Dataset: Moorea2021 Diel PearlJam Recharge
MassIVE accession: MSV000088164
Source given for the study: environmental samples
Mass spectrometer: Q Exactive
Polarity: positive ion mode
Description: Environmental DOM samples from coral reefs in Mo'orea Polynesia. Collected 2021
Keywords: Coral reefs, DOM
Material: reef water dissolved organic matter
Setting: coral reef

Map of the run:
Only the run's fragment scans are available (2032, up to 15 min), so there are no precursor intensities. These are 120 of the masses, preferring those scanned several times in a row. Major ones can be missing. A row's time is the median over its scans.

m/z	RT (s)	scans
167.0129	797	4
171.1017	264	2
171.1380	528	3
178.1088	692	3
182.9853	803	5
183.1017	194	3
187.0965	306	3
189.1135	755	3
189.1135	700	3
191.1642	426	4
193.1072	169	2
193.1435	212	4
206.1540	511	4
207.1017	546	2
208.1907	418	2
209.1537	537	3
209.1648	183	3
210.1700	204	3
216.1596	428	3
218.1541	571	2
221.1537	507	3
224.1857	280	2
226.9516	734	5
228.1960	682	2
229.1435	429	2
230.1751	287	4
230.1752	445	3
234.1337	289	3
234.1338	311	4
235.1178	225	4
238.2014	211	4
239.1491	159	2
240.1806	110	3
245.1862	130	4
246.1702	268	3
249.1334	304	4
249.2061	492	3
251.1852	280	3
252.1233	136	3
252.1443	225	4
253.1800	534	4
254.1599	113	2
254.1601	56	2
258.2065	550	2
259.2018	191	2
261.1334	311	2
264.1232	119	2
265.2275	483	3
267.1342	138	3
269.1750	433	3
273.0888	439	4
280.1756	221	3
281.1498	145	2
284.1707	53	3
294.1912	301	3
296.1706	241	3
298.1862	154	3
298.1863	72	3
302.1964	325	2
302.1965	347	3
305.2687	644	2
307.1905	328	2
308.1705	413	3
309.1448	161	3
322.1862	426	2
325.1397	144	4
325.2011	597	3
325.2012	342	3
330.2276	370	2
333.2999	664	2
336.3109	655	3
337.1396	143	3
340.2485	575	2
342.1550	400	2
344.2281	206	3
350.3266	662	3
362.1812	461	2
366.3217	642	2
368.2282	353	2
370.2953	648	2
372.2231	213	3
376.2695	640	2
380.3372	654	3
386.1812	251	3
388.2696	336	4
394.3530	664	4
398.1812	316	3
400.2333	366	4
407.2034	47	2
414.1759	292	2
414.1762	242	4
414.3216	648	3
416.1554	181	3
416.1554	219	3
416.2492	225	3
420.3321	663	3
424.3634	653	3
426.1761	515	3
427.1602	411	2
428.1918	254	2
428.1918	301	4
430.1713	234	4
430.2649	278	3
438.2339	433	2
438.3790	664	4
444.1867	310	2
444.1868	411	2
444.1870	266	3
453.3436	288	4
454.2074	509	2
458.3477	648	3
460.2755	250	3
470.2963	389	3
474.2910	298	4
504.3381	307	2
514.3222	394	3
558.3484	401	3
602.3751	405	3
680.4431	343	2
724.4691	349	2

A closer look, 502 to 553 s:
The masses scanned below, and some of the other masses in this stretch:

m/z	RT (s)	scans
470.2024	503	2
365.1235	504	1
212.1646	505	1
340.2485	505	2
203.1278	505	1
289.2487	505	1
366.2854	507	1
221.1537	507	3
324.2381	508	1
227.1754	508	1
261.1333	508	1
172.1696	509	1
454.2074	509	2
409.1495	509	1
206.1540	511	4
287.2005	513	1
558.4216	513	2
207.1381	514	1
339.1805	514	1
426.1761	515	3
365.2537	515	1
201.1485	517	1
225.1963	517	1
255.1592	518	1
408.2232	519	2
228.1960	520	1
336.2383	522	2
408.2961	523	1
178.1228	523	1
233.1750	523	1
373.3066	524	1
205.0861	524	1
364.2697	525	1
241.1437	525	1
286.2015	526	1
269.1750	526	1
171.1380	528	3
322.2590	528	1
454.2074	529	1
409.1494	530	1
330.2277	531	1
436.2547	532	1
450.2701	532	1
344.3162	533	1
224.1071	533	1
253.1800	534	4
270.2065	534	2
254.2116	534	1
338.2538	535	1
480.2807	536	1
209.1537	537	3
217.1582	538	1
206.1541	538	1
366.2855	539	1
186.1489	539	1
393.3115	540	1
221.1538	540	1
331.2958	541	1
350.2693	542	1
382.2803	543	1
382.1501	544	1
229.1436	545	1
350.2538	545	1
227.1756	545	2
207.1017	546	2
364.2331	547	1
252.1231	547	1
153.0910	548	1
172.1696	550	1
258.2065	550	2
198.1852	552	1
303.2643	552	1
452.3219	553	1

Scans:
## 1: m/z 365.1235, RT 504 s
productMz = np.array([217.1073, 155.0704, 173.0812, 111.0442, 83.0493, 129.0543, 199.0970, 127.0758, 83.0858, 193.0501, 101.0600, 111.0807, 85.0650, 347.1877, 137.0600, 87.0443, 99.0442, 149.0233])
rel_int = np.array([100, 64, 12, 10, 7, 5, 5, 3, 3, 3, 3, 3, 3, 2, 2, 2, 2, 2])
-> Tentative composition C18H21O8+.
Fragment ions: m/z 83.0493 C5H7O+; m/z 111.0442 C6H7O2+; m/z 129.0543 C6H9O3+; m/z 155.0704 C8H11O3+; m/z 173.0812 C8H13O4+; m/z 199.0970 C10H15O4+; m/z 217.1073 C10H17O5+

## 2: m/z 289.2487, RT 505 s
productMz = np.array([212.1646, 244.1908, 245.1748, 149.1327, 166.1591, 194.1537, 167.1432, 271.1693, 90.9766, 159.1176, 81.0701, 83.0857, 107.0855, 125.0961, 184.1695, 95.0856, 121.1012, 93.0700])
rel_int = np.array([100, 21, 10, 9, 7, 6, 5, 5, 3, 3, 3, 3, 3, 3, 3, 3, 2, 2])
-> Tentative composition C15H33N2O3+.
Fragment ions: m/z 149.1327 C11H17+; m/z 194.1537 C12H20NO+; m/z 212.1646 C12H22NO2+; m/z 244.1908 C13H26NO3+ (C2H7N lost)

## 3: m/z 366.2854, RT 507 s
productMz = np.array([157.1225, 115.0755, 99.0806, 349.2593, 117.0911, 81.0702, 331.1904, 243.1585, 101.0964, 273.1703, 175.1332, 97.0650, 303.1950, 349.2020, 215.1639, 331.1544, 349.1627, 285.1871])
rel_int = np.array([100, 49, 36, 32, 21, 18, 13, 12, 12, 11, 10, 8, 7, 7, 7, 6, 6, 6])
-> Likely formula C18H36O6 ([M+NH4]+, ion C18H40NO6+).
Fragment ions: m/z 81.0702 C6H9+; m/z 97.0650 C6H9O+; m/z 99.0806 C6H11O+; m/z 101.0964 C6H13O+; m/z 115.0755 C6H11O2+; m/z 117.0911 C6H13O2+; m/z 157.1225 C9H17O2+; m/z 175.1332 C9H19O3+; m/z 349.2593 C18H37O6+ (NH3 lost)

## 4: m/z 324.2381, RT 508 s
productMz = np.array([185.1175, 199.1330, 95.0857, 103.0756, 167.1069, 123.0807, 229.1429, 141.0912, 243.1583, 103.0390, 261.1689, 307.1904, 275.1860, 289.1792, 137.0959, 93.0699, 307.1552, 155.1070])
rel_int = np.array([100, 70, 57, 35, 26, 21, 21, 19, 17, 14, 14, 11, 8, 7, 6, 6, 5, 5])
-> Likely formula C15H30O6 ([M+NH4]+, ion C15H34NO6+).
Fragment ions: m/z 93.0699 C7H9+; m/z 95.0857 C7H11+; m/z 103.0390 C4H7O3+; m/z 103.0756 C5H11O2+; m/z 123.0807 C8H11O+; m/z 137.0959 C9H13O+; m/z 141.0912 C8H13O2+; m/z 155.1070 C9H15O2+; m/z 167.1069 C10H15O2+; m/z 229.1429 C12H21O4+; m/z 261.1689 C13H25O5+; m/z 275.1860 C14H27O5+

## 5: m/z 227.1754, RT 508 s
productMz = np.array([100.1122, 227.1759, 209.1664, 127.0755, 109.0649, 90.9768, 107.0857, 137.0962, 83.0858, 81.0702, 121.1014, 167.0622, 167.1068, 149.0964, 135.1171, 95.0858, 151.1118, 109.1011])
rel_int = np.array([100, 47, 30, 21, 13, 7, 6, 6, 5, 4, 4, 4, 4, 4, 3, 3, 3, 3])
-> Tentatively 1,8-diazacyclotetradecane-2,7-dione, O=C1CCCCC(=O)NCCCCCCN1 (C12H22N2O2, [M+H]+).
Fragment ions: m/z 83.0858 C6H11+; m/z 100.1122 C6H14N+; m/z 107.0857 C8H11+; m/z 109.0649 C7H9O+; m/z 127.0755 C7H11O2+; m/z 137.0962 C9H13O+ (C3H10N2O lost); m/z 227.1759 C12H23N2O2+ precursor
Chance of each structure for C12H22N2O2 [M+H]+: 1,8-diazacyclotetradecane-2,7-dione, O=C1CCCCC(=O)NCCCCCCN1, p=0.60; none of these, p=0.40

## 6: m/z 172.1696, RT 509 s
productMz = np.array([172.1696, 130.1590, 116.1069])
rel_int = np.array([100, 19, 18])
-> Likely formula C10H21NO ([M+H]+, ion C10H22NO+).
Fragment ions: m/z 116.1069 C6H14NO+ (C4H8 lost); m/z 130.1590 C8H20N+ (C2H2O lost); m/z 172.1696 C10H22NO+ precursor
Chance of each structure for C10H21NO [M+H]+: N,N-Dibutylacetamide, CCCCN(CCCC)C(C)=O, p=0.39; none of these, p=0.61

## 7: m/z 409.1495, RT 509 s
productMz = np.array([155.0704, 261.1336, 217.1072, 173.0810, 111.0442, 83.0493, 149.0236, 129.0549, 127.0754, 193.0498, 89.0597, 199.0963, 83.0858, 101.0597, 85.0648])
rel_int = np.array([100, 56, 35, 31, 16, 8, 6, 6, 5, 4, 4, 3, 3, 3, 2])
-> Likely formula C20H24O9 ([M+H]+, ion C20H25O9+). Likely class: Carboxylic acids and derivatives.
Fragment ions: m/z 83.0493 C5H7O+; m/z 111.0442 C6H7O2+; m/z 127.0754 C7H11O2+; m/z 129.0549 C6H9O3+; m/z 149.0236 C8H5O3+; m/z 155.0704 C8H11O3+; m/z 173.0810 C8H13O4+; m/z 217.1072 C10H17O5+; m/z 261.1336 C12H21O6+
Chance of each structure for C20H24O9 [M+H]+: O=C1CCCCC(=O)OCCOC(=O)c2ccccc2C(=O)OCCOCCO1, p=0.47; O=C1CCCCC(=O)OCCOC(=O)c2cccc(c2)C(=O)OCCOCCO1, p=0.05; none of these, p=0.48

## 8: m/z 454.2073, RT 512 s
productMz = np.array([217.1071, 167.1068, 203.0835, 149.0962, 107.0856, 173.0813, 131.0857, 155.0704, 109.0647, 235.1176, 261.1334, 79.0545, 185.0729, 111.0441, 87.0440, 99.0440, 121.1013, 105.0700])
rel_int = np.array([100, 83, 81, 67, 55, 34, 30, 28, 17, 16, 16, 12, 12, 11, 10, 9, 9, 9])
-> Tentative composition C22H32NO9+. This spectrum alone may not be enough to confirm it.
Fragment ions: m/z 79.0545 C6H7+; m/z 87.0440 C4H7O2+; m/z 99.0440 C5H7O2+; m/z 105.0700 C8H9+; m/z 107.0856 C8H11+; m/z 109.0647 C7H9O+; m/z 111.0441 C6H7O2+; m/z 121.1013 C9H13+; m/z 131.0857 C10H11+; m/z 149.0962 C10H13O+; m/z 155.0704 C8H11O3+; m/z 167.1068 C10H15O2+; m/z 173.0813 C8H13O4+; m/z 217.1071 C10H17O5+; m/z 235.1176 C10H19O6+; m/z 261.1334 C12H21O6+

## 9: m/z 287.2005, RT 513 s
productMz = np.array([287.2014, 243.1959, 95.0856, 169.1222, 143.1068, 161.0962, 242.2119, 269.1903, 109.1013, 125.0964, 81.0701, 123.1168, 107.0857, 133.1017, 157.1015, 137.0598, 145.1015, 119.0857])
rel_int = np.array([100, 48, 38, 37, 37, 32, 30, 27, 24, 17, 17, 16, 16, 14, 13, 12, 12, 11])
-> Ion formula C19H27O2+; adduct and structure open.
Fragment ions: m/z 81.0701 C6H9+; m/z 95.0856 C7H11+; m/z 107.0857 C8H11+; m/z 109.1013 C8H13+; m/z 119.0857 C9H11+; m/z 123.1168 C9H15+; m/z 125.0964 C8H13O+; m/z 133.1017 C10H13+; m/z 137.0598 C8H9O2+; m/z 143.1068 C8H15O2+; m/z 145.1015 C11H13+; m/z 157.1015 C12H13+; m/z 161.0962 C11H13O+; m/z 169.1222 C10H17O2+; m/z 269.1903 C19H25O+ (H2O lost); m/z 287.2014 C19H27O2+ precursor

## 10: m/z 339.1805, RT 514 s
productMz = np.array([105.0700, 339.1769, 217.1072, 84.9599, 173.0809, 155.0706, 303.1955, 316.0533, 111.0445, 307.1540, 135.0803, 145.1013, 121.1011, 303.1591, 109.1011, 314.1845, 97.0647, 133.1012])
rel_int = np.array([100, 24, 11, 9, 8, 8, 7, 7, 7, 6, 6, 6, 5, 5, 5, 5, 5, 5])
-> Likely formula C18H26O6 ([M+H]+, ion C18H27O6+).
Fragment ions: m/z 97.0647 C6H9O+; m/z 105.0700 C8H9+; m/z 109.1011 C8H13+; m/z 111.0445 C6H7O2+; m/z 121.1011 C9H13+; m/z 133.1012 C10H13+; m/z 135.0803 C9H11O+; m/z 145.1013 C11H13+; m/z 155.0706 C8H11O3+; m/z 173.0809 C8H13O4+; m/z 217.1072 C10H17O5+; m/z 303.1591 C18H23O4+ (2 H2O lost); m/z 307.1540 C17H23O5+ (CH4O lost); m/z 339.1769 C18H27O6+ precursor

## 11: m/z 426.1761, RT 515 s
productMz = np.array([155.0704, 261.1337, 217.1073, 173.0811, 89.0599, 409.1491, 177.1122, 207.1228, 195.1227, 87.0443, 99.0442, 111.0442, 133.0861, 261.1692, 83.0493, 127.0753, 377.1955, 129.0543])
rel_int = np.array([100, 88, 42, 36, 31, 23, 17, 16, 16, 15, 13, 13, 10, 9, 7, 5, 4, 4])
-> [M+NH4]+ of C20H24O9; a weak lead is O=C1CCCCC(=O)OCCOC(=O)c2ccccc2C(=O)OCCOCCO1 or something close to it.
Fragment ions: m/z 83.0493 C5H7O+; m/z 87.0443 C4H7O2+; m/z 89.0599 C4H9O2+; m/z 99.0442 C5H7O2+; m/z 111.0442 C6H7O2+; m/z 127.0753 C7H11O2+; m/z 129.0543 C6H9O3+; m/z 133.0861 C6H13O3+; m/z 155.0704 C8H11O3+; m/z 173.0811 C8H13O4+; m/z 177.1122 C8H17O4+; m/z 195.1227 C8H19O5+; m/z 207.1228 C9H19O5+; m/z 217.1073 C10H17O5+; m/z 261.1337 C12H21O6+; m/z 409.1491 C20H25O9+ (NH3 lost)
Chance of each structure for C20H24O9 [M+NH4]+: O=C1CCCCC(=O)OCCOC(=O)c2ccccc2C(=O)OCCOCCO1, p=0.42; O=C1CCCCC(=O)OCCOC(=O)c2cccc(c2)C(=O)OCCOCCO1, p=0.12; none of these, p=0.46

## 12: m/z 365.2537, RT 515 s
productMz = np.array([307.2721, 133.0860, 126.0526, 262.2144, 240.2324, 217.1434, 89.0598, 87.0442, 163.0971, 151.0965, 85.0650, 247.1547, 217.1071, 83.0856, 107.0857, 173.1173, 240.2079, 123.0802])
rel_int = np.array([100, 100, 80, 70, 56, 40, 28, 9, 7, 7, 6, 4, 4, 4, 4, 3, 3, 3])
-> Likely formula C18H36O7 ([M+H]+, ion C18H37O7+).
Fragment ions: m/z 85.0650 C5H9O+; m/z 87.0442 C4H7O2+; m/z 89.0598 C4H9O2+; m/z 133.0860 C6H13O3+; m/z 151.0965 C6H15O4+; m/z 163.0971 C7H15O4+; m/z 217.1434 C11H21O4+; m/z 247.1547 C12H23O5+

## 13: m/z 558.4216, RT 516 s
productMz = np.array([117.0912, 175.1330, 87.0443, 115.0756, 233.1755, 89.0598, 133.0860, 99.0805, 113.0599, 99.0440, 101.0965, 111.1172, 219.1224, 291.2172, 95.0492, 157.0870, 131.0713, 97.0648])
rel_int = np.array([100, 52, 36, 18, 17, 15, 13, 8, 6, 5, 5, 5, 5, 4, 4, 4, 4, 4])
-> Tentatively PPG (9), CC(O)COC(C)COC(C)COC(C)COC(C)COC(C)COC(C)COC(C)COC(C)CO (C27H56O10, [M+NH4]+).
Fragment ions: m/z 87.0443 C4H7O2+; m/z 89.0598 C4H9O2+; m/z 99.0440 C5H7O2+; m/z 99.0805 C6H11O+; m/z 101.0965 C6H13O+; m/z 111.1172 C8H15+; m/z 113.0599 C6H9O2+; m/z 115.0756 C6H11O2+; m/z 117.0912 C6H13O2+; m/z 133.0860 C6H13O3+; m/z 175.1330 C9H19O3+; m/z 219.1224 C10H19O5+; m/z 233.1755 C12H25O4+; m/z 291.2172 C15H31O5+
Chance of each structure for C27H56O10 [M+NH4]+: PPG (9), CC(O)COC(C)COC(C)COC(C)COC(C)COC(C)COC(C)COC(C)COC(C)CO, p=0.64; none of these, p=0.36

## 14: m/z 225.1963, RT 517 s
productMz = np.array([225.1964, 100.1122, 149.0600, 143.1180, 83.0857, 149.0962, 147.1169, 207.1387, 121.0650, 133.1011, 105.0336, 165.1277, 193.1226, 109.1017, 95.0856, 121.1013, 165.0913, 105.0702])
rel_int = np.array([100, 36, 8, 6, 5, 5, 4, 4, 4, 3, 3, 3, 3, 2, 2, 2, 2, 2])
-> Tentatively Dicyclohexylurea, O=C(NC1CCCCC1)NC1CCCCC1 (C13H24N2O, [M+H]+).
Fragment ions: m/z 83.0857 C6H11+; m/z 95.0856 C7H11+; m/z 100.1122 C6H14N+; m/z 105.0336 C7H5O+; m/z 105.0702 C8H9+; m/z 109.1017 C8H13+; m/z 121.0650 C8H9O+; m/z 121.1013 C9H13+; m/z 133.1011 C10H13+; m/z 143.1180 C7H15N2O+ (C6H10 lost); m/z 147.1169 C11H15+; m/z 165.1277 C11H17O+ (C2H8N2 lost); m/z 225.1964 C13H25N2O+ precursor
Chance of each structure for C13H24N2O [M+H]+: Dicyclohexylurea, O=C(NC1CCCCC1)NC1CCCCC1, p=0.69; none of these, p=0.31

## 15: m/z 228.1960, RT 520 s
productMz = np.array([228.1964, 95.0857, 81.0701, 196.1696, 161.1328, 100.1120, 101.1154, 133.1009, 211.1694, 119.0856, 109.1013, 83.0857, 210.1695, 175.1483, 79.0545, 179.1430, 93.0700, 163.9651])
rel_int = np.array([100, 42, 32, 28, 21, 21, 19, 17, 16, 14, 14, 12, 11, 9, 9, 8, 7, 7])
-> Likely formula C13H25NO2 ([M+H]+, ion C13H26NO2+).
Fragment ions: m/z 79.0545 C6H7+; m/z 81.0701 C6H9+; m/z 83.0857 C6H11+; m/z 93.0700 C7H9+; m/z 95.0857 C7H11+; m/z 100.1120 C6H14N+; m/z 109.1013 C8H13+; m/z 119.0856 C9H11+; m/z 133.1009 C10H13+; m/z 161.1328 C12H17+; m/z 175.1483 C13H19+ (2 H2O + NH3 lost); m/z 179.1430 C12H19O+; m/z 196.1696 C12H22NO+ (CH4O lost); m/z 211.1694 C13H23O2+ (NH3 lost); m/z 228.1964 C13H26NO2+ precursor

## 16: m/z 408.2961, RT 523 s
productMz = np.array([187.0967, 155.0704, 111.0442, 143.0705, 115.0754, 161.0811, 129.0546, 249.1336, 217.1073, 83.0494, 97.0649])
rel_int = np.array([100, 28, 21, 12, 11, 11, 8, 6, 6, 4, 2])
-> Likely formula C20H38O7 ([M+NH4]+, ion C20H42NO7+).
Fragment ions: m/z 83.0494 C5H7O+; m/z 111.0442 C6H7O2+; m/z 115.0754 C6H11O2+; m/z 129.0546 C6H9O3+; m/z 143.0705 C7H11O3+; m/z 155.0704 C8H11O3+; m/z 161.0811 C7H13O4+; m/z 187.0967 C9H15O4+; m/z 217.1073 C10H17O5+; m/z 249.1336 C11H21O6+

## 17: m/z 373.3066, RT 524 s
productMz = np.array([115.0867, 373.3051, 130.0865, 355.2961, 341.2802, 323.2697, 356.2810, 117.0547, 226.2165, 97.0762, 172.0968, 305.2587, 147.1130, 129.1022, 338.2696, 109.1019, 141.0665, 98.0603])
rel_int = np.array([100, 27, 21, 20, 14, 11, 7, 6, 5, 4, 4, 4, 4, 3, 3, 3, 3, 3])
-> Likely formula C20H40N2O4 ([M+H]+, ion C20H41N2O4+).
Fragment ions: m/z 97.0762 C5H9N2+; m/z 115.0867 C5H11N2O+; m/z 117.0547 C5H9O3+; m/z 130.0865 C6H12NO2+; m/z 226.2165 C14H28NO+; m/z 323.2697 C19H35N2O2+; m/z 341.2802 C19H37N2O3+ (CH4O lost); m/z 355.2961 C20H39N2O3+ (H2O lost); m/z 373.3051 C20H41N2O4+ precursor
Chance of each structure for C20H40N2O4 [M+H]+: CCCCCCCCCCCCC(O)CC(=O)NC(CCCN)C(=O)O (in silico), p=0.06; none of these, p=0.94

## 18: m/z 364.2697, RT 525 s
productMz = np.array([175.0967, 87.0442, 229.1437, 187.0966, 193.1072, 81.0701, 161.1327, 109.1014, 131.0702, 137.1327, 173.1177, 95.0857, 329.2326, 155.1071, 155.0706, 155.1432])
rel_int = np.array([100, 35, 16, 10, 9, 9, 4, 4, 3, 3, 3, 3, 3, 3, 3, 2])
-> Likely formula C18H34O6 ([M+NH4]+, ion C18H38NO6+).
Fragment ions: m/z 81.0701 C6H9+; m/z 87.0442 C4H7O2+; m/z 109.1014 C8H13+; m/z 161.1327 C12H17+; m/z 175.0967 C8H15O4+; m/z 187.0966 C9H15O4+; m/z 193.1072 C8H17O5+

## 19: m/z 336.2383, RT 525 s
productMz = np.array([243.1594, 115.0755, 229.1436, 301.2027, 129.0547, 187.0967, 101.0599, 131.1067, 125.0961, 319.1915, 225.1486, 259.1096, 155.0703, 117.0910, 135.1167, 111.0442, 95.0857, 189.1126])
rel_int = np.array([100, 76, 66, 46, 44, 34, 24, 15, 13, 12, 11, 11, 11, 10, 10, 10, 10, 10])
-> Likely formula C16H30O6 ([M+NH4]+, ion C16H34NO6+).
Fragment ions: m/z 95.0857 C7H11+; m/z 101.0599 C5H9O2+; m/z 111.0442 C6H7O2+; m/z 115.0755 C6H11O2+; m/z 117.0910 C6H13O2+; m/z 125.0961 C8H13O+; m/z 129.0547 C6H9O3+; m/z 131.1067 C7H15O2+; m/z 135.1167 C10H15+; m/z 155.0703 C8H11O3+; m/z 189.1126 C9H17O4+; m/z 225.1486 C13H21O3+; m/z 243.1594 C13H23O4+

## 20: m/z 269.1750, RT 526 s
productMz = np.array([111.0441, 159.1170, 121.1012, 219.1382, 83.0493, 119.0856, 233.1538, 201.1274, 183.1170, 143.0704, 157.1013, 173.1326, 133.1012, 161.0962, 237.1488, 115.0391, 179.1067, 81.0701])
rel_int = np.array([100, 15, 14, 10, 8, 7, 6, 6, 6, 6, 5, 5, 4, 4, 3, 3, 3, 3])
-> Likely formula C15H24O4 ([M+H]+, ion C15H25O4+).
Fragment ions: m/z 83.0493 C5H7O+; m/z 111.0441 C6H7O2+; m/z 119.0856 C9H11+; m/z 121.1012 C9H13+; m/z 133.1012 C10H13+; m/z 143.0704 C7H11O3+; m/z 157.1013 C12H13+; m/z 159.1170 C12H15+; m/z 173.1326 C13H17+; m/z 183.1170 C14H15+; m/z 201.1274 C14H17O+; m/z 219.1382 C14H19O2+; m/z 233.1538 C15H21O2+ (2 H2O lost)

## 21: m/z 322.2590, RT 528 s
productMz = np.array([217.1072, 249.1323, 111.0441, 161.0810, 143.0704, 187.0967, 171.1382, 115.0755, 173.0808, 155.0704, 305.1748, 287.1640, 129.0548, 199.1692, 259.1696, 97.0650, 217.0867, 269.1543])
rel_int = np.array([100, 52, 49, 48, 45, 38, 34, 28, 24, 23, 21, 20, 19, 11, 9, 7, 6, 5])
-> Likely formula C16H32O5 ([M+NH4]+, ion C16H36NO5+). A better scan would help confirm this.
Fragment ions: m/z 97.0650 C6H9O+; m/z 111.0441 C6H7O2+; m/z 115.0755 C6H11O2+; m/z 129.0548 C6H9O3+; m/z 143.0704 C7H11O3+; m/z 155.0704 C8H11O3+; m/z 161.0810 C7H13O4+; m/z 171.1382 C10H19O2+; m/z 173.0808 C8H13O4+
Chance of each structure for C16H32O5 [M+NH4]+: 2-[2-(2-ethoxyethoxy)ethoxy]ethyl octanoate, CCCCCCCC(=O)OCCOCCOCCOCC, p=0.22; none of these, p=0.78

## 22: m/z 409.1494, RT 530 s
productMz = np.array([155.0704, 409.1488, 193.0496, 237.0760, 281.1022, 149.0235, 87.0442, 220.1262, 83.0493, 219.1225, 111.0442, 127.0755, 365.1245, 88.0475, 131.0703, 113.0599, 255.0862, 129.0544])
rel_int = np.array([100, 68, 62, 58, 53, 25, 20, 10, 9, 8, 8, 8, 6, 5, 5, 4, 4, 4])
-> [M+H]+ of C20H24O9; a weak lead is O=C1CCCCC(=O)OCCOC(=O)c2ccccc2C(=O)OCCOCCO1 or something close to it. Likely class: Carboxylic acids and derivatives.
Fragment ions: m/z 83.0493 C5H7O+; m/z 87.0442 C4H7O2+; m/z 111.0442 C6H7O2+; m/z 113.0599 C6H9O2+; m/z 127.0755 C7H11O2+; m/z 131.0703 C6H11O3+; m/z 149.0235 C8H5O3+; m/z 155.0704 C8H11O3+; m/z 193.0496 C10H9O4+; m/z 219.1225 C10H19O5+; m/z 237.0760 C12H13O5+; m/z 281.1022 C14H17O6+; m/z 409.1488 C20H25O9+ precursor
Chance of each structure for C20H24O9 [M+H]+: O=C1CCCCC(=O)OCCOC(=O)c2ccccc2C(=O)OCCOCCO1, p=0.13; O=C1CCCCC(=O)OCCOC(=O)c2cccc(c2)C(=O)OCCOCCO1, p=0.11; none of these, p=0.76

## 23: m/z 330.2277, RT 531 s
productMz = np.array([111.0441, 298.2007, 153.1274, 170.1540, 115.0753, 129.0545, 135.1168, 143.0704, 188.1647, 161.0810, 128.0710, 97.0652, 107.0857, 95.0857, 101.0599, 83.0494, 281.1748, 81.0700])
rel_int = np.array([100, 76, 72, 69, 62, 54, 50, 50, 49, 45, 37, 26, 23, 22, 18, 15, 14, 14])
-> Ion formula C17H32NO5+; adduct and structure open.
Fragment ions: m/z 81.0700 C6H9+; m/z 83.0494 C5H7O+; m/z 95.0857 C7H11+; m/z 97.0652 C6H9O+; m/z 101.0599 C5H9O2+; m/z 107.0857 C8H11+; m/z 111.0441 C6H7O2+; m/z 115.0753 C6H11O2+; m/z 129.0545 C6H9O3+; m/z 135.1168 C10H15+; m/z 143.0704 C7H11O3+; m/z 153.1274 C10H17O+; m/z 161.0810 C7H13O4+; m/z 170.1540 C10H20NO+; m/z 188.1647 C10H22NO2+; m/z 281.1748 C16H25O4+; m/z 298.2007 C16H28NO4+ (CH4O lost)

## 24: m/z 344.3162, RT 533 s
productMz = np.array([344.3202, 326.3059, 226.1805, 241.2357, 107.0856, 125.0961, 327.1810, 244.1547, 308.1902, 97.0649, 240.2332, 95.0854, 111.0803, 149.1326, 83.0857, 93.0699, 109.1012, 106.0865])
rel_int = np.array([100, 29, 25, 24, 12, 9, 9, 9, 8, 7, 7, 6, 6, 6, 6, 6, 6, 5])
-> Neutral losses: H2O to 326.3059. By mass alone: 125.0961 C8H13O+, 111.0803 C7H11O+, 109.1012 C8H13+, 107.0856 C8H11+, 106.0865 C4H12NO2+, 97.0649 C6H9O+, 95.0854 C7H11+, 93.0699 C7H9+, 83.0857 C6H11+. No confident formula. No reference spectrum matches.

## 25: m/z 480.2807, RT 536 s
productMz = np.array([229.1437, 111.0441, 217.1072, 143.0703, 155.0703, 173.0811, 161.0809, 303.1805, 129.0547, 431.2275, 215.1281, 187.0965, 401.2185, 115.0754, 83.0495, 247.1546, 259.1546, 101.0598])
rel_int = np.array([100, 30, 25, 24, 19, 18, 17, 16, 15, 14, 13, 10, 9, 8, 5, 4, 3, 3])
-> Likely formula C22H38O10 ([M+NH4]+, ion C22H42NO10+).
Fragment ions: m/z 83.0495 C5H7O+; m/z 111.0441 C6H7O2+; m/z 115.0754 C6H11O2+; m/z 129.0547 C6H9O3+; m/z 143.0703 C7H11O3+; m/z 155.0703 C8H11O3+; m/z 161.0809 C7H13O4+; m/z 173.0811 C8H13O4+; m/z 187.0965 C9H15O4+; m/z 215.1281 C11H19O4+; m/z 217.1072 C10H17O5+; m/z 229.1437 C12H21O4+; m/z 247.1546 C12H23O5+; m/z 303.1805 C15H27O6+; m/z 401.2185 C20H33O8+; m/z 431.2275 C21H35O9+

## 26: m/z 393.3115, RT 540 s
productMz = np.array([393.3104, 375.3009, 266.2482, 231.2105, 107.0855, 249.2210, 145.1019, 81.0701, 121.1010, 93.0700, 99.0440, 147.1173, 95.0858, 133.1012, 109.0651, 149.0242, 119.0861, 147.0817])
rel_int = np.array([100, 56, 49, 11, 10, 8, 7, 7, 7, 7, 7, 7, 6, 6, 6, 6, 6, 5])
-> Ion formula C23H41N2O3+; adduct and structure open.
Fragment ions: m/z 81.0701 C6H9+; m/z 93.0700 C7H9+; m/z 95.0858 C7H11+; m/z 99.0440 C5H7O2+; m/z 107.0855 C8H11+; m/z 109.0651 C7H9O+; m/z 119.0861 C9H11+; m/z 121.1010 C9H13+; m/z 133.1012 C10H13+; m/z 145.1019 C11H13+; m/z 147.1173 C11H15+; m/z 149.0242 C8H5O3+; m/z 231.2105 C17H27+; m/z 249.2210 C17H29O+; m/z 266.2482 C17H32NO+; m/z 375.3009 C23H39N2O2+ (H2O lost); m/z 393.3104 C23H41N2O3+ precursor

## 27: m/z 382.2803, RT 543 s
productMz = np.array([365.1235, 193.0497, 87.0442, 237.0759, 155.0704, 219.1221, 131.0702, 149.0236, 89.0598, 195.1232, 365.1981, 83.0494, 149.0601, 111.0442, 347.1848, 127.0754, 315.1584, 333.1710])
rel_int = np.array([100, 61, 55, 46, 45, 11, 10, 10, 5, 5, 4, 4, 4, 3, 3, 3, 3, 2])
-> Ion formula C18H40NO7+; adduct and structure open. A better scan would help confirm this.

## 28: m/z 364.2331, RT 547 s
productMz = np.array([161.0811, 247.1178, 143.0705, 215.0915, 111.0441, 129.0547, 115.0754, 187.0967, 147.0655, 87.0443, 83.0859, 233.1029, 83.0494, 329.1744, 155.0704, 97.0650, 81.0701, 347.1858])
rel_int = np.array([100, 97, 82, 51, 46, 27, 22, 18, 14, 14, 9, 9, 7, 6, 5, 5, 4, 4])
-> Likely formula C17H30O7 ([M+NH4]+, ion C17H34NO7+).
Fragment ions: m/z 81.0701 C6H9+; m/z 83.0494 C5H7O+; m/z 83.0859 C6H11+; m/z 87.0443 C4H7O2+; m/z 97.0650 C6H9O+; m/z 111.0441 C6H7O2+; m/z 115.0754 C6H11O2+; m/z 129.0547 C6H9O3+; m/z 143.0705 C7H11O3+; m/z 147.0655 C6H11O4+; m/z 155.0704 C8H11O3+; m/z 161.0811 C7H13O4+; m/z 187.0967 C9H15O4+; m/z 233.1029 C10H17O6+; m/z 247.1178 C11H19O6+

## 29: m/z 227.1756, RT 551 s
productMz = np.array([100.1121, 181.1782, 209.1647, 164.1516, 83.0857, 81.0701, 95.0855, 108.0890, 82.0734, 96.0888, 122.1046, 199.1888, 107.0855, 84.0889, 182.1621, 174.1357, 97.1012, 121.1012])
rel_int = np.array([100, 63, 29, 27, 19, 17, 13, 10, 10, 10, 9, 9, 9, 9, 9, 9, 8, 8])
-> Neutral losses: H2O to 209.1647. By mass alone: 121.1012 C9H13+, 107.0855 C8H11+, 100.1121 C6H14N+, 97.1012 C7H13+, 95.0855 C7H11+, 83.0857 C6H11+, 81.0701 C6H9+. No confident formula. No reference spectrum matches.

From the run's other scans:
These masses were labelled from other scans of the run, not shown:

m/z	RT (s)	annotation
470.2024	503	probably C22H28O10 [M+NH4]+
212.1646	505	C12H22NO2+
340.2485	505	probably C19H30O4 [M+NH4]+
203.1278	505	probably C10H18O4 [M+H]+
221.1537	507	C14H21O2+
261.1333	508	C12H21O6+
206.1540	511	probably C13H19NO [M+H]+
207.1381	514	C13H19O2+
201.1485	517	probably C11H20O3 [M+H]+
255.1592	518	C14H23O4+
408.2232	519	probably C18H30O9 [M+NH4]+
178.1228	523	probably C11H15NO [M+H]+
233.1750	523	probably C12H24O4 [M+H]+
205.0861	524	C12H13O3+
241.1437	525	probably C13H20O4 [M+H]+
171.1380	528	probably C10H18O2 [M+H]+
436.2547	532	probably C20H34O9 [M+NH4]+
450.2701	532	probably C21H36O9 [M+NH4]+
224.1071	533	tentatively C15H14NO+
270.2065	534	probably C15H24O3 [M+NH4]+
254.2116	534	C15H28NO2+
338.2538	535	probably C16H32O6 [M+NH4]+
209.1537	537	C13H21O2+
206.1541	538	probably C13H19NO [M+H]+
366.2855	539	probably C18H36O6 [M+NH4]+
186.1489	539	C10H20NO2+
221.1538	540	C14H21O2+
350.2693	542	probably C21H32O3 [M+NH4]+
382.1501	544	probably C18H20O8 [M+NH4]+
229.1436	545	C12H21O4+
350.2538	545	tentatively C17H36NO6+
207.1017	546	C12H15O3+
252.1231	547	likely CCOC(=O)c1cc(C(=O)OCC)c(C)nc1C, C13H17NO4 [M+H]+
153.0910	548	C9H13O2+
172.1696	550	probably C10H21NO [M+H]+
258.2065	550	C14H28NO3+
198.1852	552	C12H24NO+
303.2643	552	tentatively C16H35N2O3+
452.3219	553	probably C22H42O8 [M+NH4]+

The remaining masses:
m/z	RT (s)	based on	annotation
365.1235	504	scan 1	tentatively C18H21O8+
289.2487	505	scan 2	tentatively C15H33N2O3+
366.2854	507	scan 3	probably C18H36O6 [M+NH4]+
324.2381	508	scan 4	probably C15H30O6 [M+NH4]+
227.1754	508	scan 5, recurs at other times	tentatively 1,8-diazacyclotetradecane-2,7-dione, C12H22N2O2 [M+H]+, usually a lab contaminant (perhaps background, or a peak's tail)
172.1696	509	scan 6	probably C10H21NO [M+H]+
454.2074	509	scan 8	tentatively C22H32NO9+
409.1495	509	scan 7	probably C20H24O9 [M+H]+
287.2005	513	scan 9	C19H27O2+
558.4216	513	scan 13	tentatively PPG (9), C27H56O10 [M+NH4]+, usually a lab contaminant
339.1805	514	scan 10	probably C18H26O6 [M+H]+
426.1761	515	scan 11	tentatively O=C1CCCCC(=O)OCCOC(=O)c2ccccc2C(=O)OCCOCCO1 or an isomer, C20H24O9 [M+NH4]+, usually a lab contaminant
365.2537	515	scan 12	probably C18H36O7 [M+H]+
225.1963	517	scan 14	tentatively Dicyclohexylurea, C13H24N2O [M+H]+, usually a lab contaminant
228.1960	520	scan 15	probably C13H25NO2 [M+H]+
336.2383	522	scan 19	probably C16H30O6 [M+NH4]+
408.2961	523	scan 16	probably C20H38O7 [M+NH4]+
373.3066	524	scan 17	probably C20H40N2O4 [M+H]+
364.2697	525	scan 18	probably C18H34O6 [M+NH4]+
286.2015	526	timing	probably [M+NH4]+ of the molecule that gives 269.1750 (C15H24O4)
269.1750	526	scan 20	probably C15H24O4 [M+H]+
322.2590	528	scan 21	probably C16H32O5 [M+NH4]+
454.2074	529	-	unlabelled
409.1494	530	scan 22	tentatively O=C1CCCCC(=O)OCCOC(=O)c2ccccc2C(=O)OCCOCCO1 or an isomer, C20H24O9 [M+H]+, usually a lab contaminant
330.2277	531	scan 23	C17H32NO5+
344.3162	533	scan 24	unlabelled
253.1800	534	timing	probably [M+H]+ of the molecule that gives 270.2065 (C15H24O3)
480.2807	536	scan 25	probably C22H38O10 [M+NH4]+
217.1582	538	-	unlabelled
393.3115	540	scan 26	C23H41N2O3+
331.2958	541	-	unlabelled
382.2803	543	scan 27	probably C18H40NO7+
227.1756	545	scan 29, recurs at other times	unlabelled (perhaps background, or a peak's tail)
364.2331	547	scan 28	probably C17H30O7 [M+NH4]+

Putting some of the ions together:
- At 526 s, 2 masses probably come from one molecule, C15H24O4: 269.1750 [M+H]+ and 286.2015 [M+NH4]+.
- At 534 s, 2 masses probably come from one molecule, C15H24O3: 270.2065 [M+NH4]+ and 253.1800 [M+H]+.